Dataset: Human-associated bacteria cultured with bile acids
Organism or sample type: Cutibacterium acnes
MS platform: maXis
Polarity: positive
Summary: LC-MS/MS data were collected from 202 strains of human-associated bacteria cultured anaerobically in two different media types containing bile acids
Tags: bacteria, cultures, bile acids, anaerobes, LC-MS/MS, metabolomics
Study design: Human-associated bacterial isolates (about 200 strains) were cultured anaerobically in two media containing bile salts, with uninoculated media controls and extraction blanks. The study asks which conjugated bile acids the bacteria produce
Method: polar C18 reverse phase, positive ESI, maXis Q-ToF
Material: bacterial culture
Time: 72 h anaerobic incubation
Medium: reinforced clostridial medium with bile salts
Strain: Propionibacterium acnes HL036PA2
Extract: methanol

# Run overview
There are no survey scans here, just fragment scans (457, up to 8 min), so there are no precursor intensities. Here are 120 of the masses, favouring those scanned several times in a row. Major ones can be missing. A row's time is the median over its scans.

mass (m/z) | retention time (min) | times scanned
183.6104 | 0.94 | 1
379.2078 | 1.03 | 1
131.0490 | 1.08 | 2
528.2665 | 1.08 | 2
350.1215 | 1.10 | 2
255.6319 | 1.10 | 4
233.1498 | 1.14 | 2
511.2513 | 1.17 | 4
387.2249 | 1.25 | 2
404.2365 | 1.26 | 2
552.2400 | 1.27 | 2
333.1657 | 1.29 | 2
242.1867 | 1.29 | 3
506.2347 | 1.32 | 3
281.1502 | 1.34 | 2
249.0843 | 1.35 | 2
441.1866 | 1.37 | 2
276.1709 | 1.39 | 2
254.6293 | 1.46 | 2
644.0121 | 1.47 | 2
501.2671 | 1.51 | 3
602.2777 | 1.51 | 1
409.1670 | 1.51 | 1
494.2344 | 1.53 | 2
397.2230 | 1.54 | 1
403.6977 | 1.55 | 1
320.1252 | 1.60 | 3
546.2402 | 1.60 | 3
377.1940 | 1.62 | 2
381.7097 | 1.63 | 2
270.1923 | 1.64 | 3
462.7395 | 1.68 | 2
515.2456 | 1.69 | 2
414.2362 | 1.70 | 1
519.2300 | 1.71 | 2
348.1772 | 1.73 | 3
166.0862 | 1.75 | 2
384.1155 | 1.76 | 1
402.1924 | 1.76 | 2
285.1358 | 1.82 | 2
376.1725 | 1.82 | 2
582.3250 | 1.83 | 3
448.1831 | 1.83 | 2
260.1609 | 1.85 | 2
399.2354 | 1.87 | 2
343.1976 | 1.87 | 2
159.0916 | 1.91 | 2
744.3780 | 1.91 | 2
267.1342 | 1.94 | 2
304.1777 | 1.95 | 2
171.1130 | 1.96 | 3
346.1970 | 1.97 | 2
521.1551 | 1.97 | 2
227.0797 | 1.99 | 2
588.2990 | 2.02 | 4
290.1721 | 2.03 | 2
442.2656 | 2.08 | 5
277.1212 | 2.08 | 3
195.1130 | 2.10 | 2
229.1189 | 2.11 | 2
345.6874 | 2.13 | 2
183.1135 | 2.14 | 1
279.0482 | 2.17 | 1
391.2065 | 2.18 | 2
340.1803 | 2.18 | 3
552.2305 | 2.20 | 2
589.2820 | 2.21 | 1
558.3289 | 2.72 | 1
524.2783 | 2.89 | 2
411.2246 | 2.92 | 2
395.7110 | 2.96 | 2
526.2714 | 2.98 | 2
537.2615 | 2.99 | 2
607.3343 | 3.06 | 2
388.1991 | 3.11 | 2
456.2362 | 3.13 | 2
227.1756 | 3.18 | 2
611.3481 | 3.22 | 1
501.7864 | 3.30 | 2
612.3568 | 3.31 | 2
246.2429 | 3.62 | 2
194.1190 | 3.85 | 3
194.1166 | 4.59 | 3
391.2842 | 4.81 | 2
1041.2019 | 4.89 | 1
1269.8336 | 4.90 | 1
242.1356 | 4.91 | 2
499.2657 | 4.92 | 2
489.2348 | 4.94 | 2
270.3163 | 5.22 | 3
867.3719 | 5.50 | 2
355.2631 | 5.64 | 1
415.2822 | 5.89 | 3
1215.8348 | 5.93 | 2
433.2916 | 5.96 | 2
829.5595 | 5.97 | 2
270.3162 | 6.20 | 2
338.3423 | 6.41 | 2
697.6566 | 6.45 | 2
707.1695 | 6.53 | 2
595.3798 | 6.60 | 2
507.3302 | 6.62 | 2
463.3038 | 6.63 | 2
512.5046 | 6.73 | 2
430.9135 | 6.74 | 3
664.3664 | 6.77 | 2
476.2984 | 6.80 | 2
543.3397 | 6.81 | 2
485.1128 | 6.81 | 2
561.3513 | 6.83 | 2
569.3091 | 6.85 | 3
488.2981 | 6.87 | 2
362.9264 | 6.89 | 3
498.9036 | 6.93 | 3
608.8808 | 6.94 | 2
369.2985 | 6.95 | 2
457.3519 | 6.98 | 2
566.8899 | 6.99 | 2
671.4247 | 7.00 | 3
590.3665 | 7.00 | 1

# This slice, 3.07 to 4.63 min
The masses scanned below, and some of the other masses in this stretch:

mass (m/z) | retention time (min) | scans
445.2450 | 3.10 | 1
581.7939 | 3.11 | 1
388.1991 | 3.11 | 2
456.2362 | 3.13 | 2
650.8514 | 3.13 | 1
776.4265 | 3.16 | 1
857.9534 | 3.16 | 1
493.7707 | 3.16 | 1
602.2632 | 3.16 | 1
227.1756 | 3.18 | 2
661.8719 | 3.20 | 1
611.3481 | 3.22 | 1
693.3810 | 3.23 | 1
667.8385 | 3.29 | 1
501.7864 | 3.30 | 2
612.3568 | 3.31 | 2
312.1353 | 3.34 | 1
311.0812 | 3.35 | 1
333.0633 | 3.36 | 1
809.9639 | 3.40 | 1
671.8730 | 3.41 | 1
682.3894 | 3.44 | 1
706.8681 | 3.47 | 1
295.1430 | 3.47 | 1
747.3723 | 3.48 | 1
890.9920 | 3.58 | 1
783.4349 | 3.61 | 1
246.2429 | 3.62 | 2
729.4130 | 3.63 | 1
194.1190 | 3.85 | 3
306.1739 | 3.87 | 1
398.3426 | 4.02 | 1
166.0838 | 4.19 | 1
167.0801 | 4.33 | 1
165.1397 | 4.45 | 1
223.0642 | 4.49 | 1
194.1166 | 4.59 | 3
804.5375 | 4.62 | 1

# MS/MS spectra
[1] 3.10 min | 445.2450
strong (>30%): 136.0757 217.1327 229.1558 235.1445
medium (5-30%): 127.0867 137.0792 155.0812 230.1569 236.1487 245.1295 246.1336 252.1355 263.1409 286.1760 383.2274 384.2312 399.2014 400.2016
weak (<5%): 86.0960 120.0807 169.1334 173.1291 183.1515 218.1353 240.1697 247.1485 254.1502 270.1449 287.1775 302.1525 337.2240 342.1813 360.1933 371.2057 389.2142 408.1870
Neutral losses: C2H6O to 399.2014. Fragments with one fitting formula: 127.0867 C6H11N2O+. Ranked ion formulas (unconfirmed): C23H33N4O5+ 0.18.

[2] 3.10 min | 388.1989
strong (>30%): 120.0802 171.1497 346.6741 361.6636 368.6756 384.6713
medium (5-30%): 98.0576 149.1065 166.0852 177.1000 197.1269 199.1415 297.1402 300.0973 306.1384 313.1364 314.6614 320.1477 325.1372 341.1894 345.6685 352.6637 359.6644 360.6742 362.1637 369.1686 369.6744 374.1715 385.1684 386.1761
Fragments with one fitting formula: 171.1497 C9H19N2O+, 149.1065 C9H13N2+, 120.0802 C8H10N+.

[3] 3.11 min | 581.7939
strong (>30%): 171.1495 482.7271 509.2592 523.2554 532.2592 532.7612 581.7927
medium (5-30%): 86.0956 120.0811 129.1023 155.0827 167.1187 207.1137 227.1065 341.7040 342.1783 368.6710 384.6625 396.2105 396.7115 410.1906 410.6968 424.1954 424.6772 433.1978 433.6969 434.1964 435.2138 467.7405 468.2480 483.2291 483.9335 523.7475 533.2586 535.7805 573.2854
Fragments with one fitting formula: 171.1495 C9H19N2O+, 167.1187 C9H15N2O+, 120.0811 C8H10N+, 86.0956 C5H12N+.

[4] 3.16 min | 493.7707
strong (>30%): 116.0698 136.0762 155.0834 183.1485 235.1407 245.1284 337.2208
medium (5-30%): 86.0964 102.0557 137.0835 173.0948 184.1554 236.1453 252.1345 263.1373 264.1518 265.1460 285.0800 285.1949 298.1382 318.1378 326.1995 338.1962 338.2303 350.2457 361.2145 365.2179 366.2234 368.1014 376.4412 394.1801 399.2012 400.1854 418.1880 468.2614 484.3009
Fragments with one fitting formula: 136.0762 C8H10NO+, 116.0698 C5H10NO2+, 102.0557 C4H8NO2+, 86.0964 C5H12N+.

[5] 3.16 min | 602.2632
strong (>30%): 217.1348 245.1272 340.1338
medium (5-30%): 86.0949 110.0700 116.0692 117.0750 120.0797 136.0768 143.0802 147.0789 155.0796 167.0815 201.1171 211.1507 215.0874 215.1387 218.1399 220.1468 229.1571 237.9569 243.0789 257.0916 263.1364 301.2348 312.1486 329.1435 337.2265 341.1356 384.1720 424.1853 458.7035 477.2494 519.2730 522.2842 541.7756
C29H40N5O7S+; most likely C29H39N5O7S as [M+H]+. No structure assigned. This scan alone may not settle the call.
Candidates for C29H39N5O7S [M+H]+, with the chance of each: CSCCC(NC(=O)C1CCC(=O)N1)C(=O)N1CCCC1C(=O)NC(Cc1ccccc1)C(=O)N1CCCC1C(=O)O (in silico): 18% | not listed: 82%

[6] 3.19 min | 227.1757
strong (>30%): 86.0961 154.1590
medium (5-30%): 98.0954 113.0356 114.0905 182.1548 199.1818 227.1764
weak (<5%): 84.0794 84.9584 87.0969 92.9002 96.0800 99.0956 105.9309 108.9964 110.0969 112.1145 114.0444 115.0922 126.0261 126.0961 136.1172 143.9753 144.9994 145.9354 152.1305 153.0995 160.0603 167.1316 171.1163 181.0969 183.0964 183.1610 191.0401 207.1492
Neutral losses: CO to 199.1818. C12H23N2O2+; most likely C12H22N2O2 as [M+H]+. No structure assigned. Class: Carboxylic acids and derivatives. This scan alone may not settle the call.
Candidates for C12H22N2O2 [M+H]+, with the chance of each: Cyclo(L-leucyl-leucyl), CC(C)CC1NC(=O)C(CC(C)C)NC1=O: 30% | Cyclo-(Leu-Ile), CCC(C)C1N=C(O)C(CC(C)C)N=C1O: 9% | cyclo(L-isoleucyl-isoleucyl), CCC(C)C1NC(=O)C(C(C)CC)NC1=O: 5% | not listed: 56%

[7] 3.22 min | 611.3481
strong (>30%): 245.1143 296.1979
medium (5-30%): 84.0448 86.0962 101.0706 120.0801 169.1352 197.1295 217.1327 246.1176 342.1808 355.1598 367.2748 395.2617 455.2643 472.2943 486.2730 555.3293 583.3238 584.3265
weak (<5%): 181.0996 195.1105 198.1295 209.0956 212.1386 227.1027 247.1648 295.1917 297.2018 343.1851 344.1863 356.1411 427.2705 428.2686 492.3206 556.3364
Fragments with one fitting formula: 120.0801 C8H10N+, 101.0706 C4H9N2O+, 86.0962 C5H12N+, 84.0448 C4H6NO+.

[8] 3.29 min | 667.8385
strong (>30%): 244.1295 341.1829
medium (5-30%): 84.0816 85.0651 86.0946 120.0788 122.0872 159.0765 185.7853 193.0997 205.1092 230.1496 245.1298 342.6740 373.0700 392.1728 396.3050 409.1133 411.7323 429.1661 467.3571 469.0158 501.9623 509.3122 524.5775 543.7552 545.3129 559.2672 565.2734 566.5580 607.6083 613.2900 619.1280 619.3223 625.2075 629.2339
Fragments with one fitting formula: 159.0765 C6H11N2O3+, 85.0651 C5H9O+, 84.0816 C5H10N+.

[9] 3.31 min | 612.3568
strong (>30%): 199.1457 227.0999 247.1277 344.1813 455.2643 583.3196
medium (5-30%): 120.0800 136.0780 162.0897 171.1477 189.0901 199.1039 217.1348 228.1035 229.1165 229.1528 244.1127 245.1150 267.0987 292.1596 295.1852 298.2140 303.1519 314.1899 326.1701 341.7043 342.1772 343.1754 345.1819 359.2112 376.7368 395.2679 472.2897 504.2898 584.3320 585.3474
Neutral losses: HCN to 585.3474. Fragments with one fitting formula: 120.0800 C8H10N+.

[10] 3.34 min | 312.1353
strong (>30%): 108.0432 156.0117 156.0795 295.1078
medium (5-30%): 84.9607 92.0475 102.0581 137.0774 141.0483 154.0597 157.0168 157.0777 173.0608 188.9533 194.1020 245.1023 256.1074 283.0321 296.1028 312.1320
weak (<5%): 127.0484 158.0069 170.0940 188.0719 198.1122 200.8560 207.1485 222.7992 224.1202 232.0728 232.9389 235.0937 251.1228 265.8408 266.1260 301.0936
Neutral losses: NH3 to 295.1078. Ion formula C17H18N3O3+; adduct and structure open. This scan alone may not settle the call.

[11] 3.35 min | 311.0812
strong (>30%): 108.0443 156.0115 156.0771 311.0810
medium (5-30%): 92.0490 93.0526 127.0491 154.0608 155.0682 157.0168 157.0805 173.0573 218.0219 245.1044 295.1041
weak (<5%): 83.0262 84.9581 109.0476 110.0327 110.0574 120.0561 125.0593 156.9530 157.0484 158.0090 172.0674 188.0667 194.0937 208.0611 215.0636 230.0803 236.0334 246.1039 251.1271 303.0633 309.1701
[M+H]+ of C12H14N4O4S, probably Sulfadimethoxine, COc1cc(NS(=O)(=O)c2ccc(N)cc2)nc(OC)n1. Class: Benzene and substituted derivatives.
Candidates for C12H14N4O4S [M+H]+, with the chance of each: Sulfadimethoxine, COc1cc(NS(=O)(=O)c2ccc(N)cc2)nc(OC)n1: 79% | sulphamoprine, COc1cc(OC)nc(NS(=O)(=O)c2ccc(N)cc2)n1: 9% | Sulfadoxine, COc1ncnc(NS(=O)(=O)c2ccc(N)cc2)c1OC: 5% | not listed: 7%

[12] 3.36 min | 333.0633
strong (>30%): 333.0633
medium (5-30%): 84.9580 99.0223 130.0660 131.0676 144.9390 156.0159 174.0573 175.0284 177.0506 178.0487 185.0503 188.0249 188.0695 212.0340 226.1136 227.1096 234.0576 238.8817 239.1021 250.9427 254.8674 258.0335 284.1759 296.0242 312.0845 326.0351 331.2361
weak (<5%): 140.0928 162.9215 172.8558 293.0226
Comes out with scan 11, and together they fit one molecule, C12H14N4O4S, as [M+H]+ there and [M+Na]+ here. [M+Na]+ of C12H14N4O4S; best candidate, uncertain: Sulfadimethoxine, COc1cc(NS(=O)(=O)c2ccc(N)cc2)nc(OC)n1. Class: Benzene and substituted derivatives. Another ion of the same compound would help confirm this.

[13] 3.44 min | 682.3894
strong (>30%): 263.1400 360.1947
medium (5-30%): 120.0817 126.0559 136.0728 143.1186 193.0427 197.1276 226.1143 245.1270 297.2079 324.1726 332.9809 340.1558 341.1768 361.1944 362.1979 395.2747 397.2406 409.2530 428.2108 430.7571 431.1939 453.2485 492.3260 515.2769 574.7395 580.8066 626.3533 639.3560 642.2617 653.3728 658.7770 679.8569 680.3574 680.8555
Fragments with one fitting formula: 143.1186 C7H15N2O+, 126.0559 C6H8NO2+, 120.0817 C8H10N+.

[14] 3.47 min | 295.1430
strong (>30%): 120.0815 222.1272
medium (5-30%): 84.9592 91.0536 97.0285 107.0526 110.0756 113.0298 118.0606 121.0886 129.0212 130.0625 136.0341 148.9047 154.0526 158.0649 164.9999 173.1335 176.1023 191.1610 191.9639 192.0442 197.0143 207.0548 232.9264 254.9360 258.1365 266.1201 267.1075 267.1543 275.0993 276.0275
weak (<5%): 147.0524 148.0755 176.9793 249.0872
C18H19N2O2+; most likely C18H18N2O2 as [M+H]+. No structure assigned. This scan alone may not settle the call.

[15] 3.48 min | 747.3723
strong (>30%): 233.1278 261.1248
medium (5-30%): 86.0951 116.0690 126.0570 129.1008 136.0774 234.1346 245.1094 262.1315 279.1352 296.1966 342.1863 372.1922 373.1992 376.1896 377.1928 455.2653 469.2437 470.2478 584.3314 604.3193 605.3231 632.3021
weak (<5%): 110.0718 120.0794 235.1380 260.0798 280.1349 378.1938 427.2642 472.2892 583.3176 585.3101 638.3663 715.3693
C39H51N6O9+; most likely C39H50N6O9 as [M+H]+. No structure assigned.

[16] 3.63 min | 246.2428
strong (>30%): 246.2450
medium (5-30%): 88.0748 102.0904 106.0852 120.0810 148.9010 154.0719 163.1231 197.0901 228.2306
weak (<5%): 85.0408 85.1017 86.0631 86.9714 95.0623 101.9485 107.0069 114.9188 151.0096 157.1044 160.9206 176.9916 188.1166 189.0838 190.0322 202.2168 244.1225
Fragments with one fitting formula: 88.0748 C4H10NO+, 85.1017 C6H13+.

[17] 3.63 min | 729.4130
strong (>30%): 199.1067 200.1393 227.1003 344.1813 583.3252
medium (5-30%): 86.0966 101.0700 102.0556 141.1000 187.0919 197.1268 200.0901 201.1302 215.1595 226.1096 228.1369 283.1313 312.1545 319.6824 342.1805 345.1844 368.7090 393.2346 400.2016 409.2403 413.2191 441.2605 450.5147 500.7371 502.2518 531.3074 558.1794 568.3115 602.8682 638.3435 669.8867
Fragments with one fitting formula: 102.0556 C4H8NO2+, 101.0700 C4H9N2O+, 86.0966 C5H12N+.

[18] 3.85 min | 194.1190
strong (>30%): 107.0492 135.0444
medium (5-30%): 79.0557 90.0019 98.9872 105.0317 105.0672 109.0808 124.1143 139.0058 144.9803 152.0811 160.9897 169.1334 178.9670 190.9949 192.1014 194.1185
Neutral losses: C3H9N to 135.0444. Tentative composition C11H16NO2+. This scan alone may not settle the call.

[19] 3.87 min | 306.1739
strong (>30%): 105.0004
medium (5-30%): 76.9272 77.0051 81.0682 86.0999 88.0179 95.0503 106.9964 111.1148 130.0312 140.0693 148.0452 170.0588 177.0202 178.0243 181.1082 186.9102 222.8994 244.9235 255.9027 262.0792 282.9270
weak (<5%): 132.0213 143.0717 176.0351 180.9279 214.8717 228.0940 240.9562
C14H28NO4S+; most likely C14H27NO4S as [M+H]+. No structure assigned. This scan alone may not settle the call.

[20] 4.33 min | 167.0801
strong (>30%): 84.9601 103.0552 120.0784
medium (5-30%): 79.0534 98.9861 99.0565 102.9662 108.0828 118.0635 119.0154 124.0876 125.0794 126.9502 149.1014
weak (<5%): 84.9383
Fragments with one fitting formula: 79.0534 C6H7+.

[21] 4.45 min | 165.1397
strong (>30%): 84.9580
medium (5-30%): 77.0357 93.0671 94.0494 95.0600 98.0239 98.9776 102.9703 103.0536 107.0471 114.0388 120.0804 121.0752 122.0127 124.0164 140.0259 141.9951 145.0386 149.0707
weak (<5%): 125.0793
Fragments with one fitting formula: 121.0752 C7H9N2+, 120.0804 C8H10N+, 95.0600 C5H7N2+.

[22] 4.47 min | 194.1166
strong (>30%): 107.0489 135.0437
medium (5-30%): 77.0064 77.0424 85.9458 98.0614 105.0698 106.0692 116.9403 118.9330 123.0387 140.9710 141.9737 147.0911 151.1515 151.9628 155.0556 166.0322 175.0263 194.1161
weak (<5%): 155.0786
Neutral losses: C3H9N to 135.0437. Ion formula C11H16NO2+; adduct and structure open. This scan alone may not settle the call.

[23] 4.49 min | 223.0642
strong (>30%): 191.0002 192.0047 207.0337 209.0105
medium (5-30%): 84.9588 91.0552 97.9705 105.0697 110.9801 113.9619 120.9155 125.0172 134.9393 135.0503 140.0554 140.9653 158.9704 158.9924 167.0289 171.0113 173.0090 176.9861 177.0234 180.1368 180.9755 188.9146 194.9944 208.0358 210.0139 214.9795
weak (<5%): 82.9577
Tentative composition C9H19S3+. This scan alone may not settle the call. Some main peaks are unassigned, so the spectrum may be mixed.

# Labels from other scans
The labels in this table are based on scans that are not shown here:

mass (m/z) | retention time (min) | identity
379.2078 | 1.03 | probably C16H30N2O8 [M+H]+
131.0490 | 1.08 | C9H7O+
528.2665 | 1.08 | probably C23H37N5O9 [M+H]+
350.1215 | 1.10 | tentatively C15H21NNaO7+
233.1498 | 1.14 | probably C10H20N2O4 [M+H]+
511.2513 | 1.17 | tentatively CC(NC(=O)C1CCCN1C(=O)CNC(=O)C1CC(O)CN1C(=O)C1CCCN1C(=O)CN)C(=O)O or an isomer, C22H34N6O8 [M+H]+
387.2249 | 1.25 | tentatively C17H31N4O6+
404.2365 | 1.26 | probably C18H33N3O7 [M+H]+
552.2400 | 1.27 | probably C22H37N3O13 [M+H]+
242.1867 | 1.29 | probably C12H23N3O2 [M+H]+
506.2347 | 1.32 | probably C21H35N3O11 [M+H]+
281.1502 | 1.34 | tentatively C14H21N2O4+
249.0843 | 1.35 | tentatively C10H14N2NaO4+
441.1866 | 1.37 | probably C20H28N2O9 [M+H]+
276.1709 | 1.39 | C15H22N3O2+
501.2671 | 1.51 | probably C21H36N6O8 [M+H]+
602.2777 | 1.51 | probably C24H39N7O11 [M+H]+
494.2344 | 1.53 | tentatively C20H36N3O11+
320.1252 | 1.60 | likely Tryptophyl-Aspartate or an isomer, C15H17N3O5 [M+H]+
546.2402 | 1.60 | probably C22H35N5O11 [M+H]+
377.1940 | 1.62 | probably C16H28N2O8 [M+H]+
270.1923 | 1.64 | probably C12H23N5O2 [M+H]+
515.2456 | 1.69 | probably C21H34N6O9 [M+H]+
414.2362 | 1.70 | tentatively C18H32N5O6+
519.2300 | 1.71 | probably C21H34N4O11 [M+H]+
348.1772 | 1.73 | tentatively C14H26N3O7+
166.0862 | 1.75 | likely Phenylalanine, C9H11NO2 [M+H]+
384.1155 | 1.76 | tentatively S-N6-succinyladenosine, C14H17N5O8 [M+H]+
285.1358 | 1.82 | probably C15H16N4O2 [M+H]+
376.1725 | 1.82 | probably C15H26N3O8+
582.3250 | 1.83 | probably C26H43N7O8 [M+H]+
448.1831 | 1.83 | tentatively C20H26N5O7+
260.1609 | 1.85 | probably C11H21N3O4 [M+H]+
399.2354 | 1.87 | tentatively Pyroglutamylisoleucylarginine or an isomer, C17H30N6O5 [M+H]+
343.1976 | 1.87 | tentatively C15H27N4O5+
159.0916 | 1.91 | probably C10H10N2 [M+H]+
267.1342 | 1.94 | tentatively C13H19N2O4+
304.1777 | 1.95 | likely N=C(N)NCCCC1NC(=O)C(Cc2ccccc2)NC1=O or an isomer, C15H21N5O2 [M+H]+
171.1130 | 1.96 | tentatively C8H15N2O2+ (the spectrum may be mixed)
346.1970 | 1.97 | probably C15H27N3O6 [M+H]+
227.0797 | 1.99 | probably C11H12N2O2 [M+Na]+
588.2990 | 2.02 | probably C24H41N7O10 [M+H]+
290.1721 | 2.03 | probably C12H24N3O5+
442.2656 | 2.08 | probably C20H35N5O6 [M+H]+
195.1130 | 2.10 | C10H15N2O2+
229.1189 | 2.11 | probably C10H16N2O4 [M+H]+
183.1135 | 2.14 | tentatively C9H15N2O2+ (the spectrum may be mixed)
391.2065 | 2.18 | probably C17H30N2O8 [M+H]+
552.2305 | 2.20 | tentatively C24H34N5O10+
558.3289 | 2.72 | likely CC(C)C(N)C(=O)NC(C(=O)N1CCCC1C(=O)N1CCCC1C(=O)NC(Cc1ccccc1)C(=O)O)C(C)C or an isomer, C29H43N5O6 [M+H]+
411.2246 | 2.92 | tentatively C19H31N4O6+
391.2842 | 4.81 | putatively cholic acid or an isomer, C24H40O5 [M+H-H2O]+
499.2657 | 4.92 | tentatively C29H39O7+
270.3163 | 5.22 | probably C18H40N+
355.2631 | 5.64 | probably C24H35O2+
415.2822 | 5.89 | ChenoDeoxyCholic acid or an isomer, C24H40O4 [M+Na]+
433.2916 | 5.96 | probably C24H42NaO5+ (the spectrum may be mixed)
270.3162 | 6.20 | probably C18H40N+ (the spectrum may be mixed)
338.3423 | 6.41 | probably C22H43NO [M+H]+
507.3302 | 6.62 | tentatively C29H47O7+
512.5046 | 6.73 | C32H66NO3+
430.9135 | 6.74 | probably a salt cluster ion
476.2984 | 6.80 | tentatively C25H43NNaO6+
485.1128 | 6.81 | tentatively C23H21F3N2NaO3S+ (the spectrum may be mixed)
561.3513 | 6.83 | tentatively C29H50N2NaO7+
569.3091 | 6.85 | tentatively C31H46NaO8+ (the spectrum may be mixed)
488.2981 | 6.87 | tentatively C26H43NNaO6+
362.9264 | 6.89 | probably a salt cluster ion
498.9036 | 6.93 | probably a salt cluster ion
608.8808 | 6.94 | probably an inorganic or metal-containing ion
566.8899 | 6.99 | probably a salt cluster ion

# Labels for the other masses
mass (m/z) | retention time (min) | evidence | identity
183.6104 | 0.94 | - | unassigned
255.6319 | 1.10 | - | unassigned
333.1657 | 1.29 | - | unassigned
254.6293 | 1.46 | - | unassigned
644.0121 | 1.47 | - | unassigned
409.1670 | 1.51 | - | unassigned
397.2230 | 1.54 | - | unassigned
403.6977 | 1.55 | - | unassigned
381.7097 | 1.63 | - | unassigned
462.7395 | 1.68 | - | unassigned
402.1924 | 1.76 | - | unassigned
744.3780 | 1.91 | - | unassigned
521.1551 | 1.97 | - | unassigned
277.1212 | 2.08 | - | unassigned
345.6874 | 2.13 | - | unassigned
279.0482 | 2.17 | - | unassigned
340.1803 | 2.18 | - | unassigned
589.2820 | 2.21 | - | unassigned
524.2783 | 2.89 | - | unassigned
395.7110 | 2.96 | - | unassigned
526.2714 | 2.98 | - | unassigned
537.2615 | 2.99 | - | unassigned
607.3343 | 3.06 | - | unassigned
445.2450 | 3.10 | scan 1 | unassigned
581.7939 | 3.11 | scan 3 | unassigned
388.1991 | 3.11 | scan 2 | unassigned
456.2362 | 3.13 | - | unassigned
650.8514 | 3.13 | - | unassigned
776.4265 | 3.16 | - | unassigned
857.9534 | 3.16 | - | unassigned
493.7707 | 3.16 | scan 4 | unassigned
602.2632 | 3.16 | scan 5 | probably C29H39N5O7S [M+H]+
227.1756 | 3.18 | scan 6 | probably C12H22N2O2 [M+H]+
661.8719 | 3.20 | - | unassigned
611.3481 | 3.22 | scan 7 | unassigned
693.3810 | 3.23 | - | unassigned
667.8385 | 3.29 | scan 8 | unassigned
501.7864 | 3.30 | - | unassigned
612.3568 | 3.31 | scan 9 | unassigned
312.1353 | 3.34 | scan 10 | probably C17H18N3O3+
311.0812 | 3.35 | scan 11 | likely Sulfadimethoxine, C12H14N4O4S [M+H]+, often an added standard
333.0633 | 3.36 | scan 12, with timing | probably [M+Na]+ of the molecule that gives 311.0812 (likely Sulfadimethoxine), often an added standard
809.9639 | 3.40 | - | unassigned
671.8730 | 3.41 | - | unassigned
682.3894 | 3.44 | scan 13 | unassigned
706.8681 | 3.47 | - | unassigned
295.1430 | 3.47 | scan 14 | probably C18H18N2O2 [M+H]+
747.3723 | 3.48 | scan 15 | probably C39H50N6O9 [M+H]+
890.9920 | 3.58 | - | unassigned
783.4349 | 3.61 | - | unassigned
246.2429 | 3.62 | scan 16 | unassigned
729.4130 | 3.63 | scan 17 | unassigned
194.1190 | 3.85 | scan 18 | tentatively C11H16NO2+
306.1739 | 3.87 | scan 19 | probably C14H27NO4S [M+H]+
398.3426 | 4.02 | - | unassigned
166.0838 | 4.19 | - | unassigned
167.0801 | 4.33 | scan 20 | unassigned
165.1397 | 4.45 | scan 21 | unassigned
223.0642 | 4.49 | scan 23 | tentatively C9H19S3+ (the spectrum may be mixed)
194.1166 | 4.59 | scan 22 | probably C11H16NO2+
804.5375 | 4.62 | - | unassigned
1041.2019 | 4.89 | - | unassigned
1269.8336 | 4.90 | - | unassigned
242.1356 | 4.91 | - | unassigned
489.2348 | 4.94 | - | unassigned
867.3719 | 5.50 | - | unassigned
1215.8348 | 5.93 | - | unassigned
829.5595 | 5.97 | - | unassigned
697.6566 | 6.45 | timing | probably [2M+Na]+ of the molecule that gives 338.3423 (C22H43NO)
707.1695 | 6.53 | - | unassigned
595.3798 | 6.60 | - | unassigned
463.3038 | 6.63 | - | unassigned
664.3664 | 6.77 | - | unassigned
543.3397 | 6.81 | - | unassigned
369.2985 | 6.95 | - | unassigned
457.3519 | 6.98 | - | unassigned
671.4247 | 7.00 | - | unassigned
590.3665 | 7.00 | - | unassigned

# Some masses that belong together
- At 3.35 min, 2 masses probably come from one molecule, likely Sulfadimethoxine (C12H14N4O4S), often an added standard: 311.0812 [M+H]+ and 333.0633 [M+Na]+.
- At 6.41 min, 2 masses probably come from one molecule, C22H43NO: 338.3423 [M+H]+ and 697.6566 [2M+Na]+.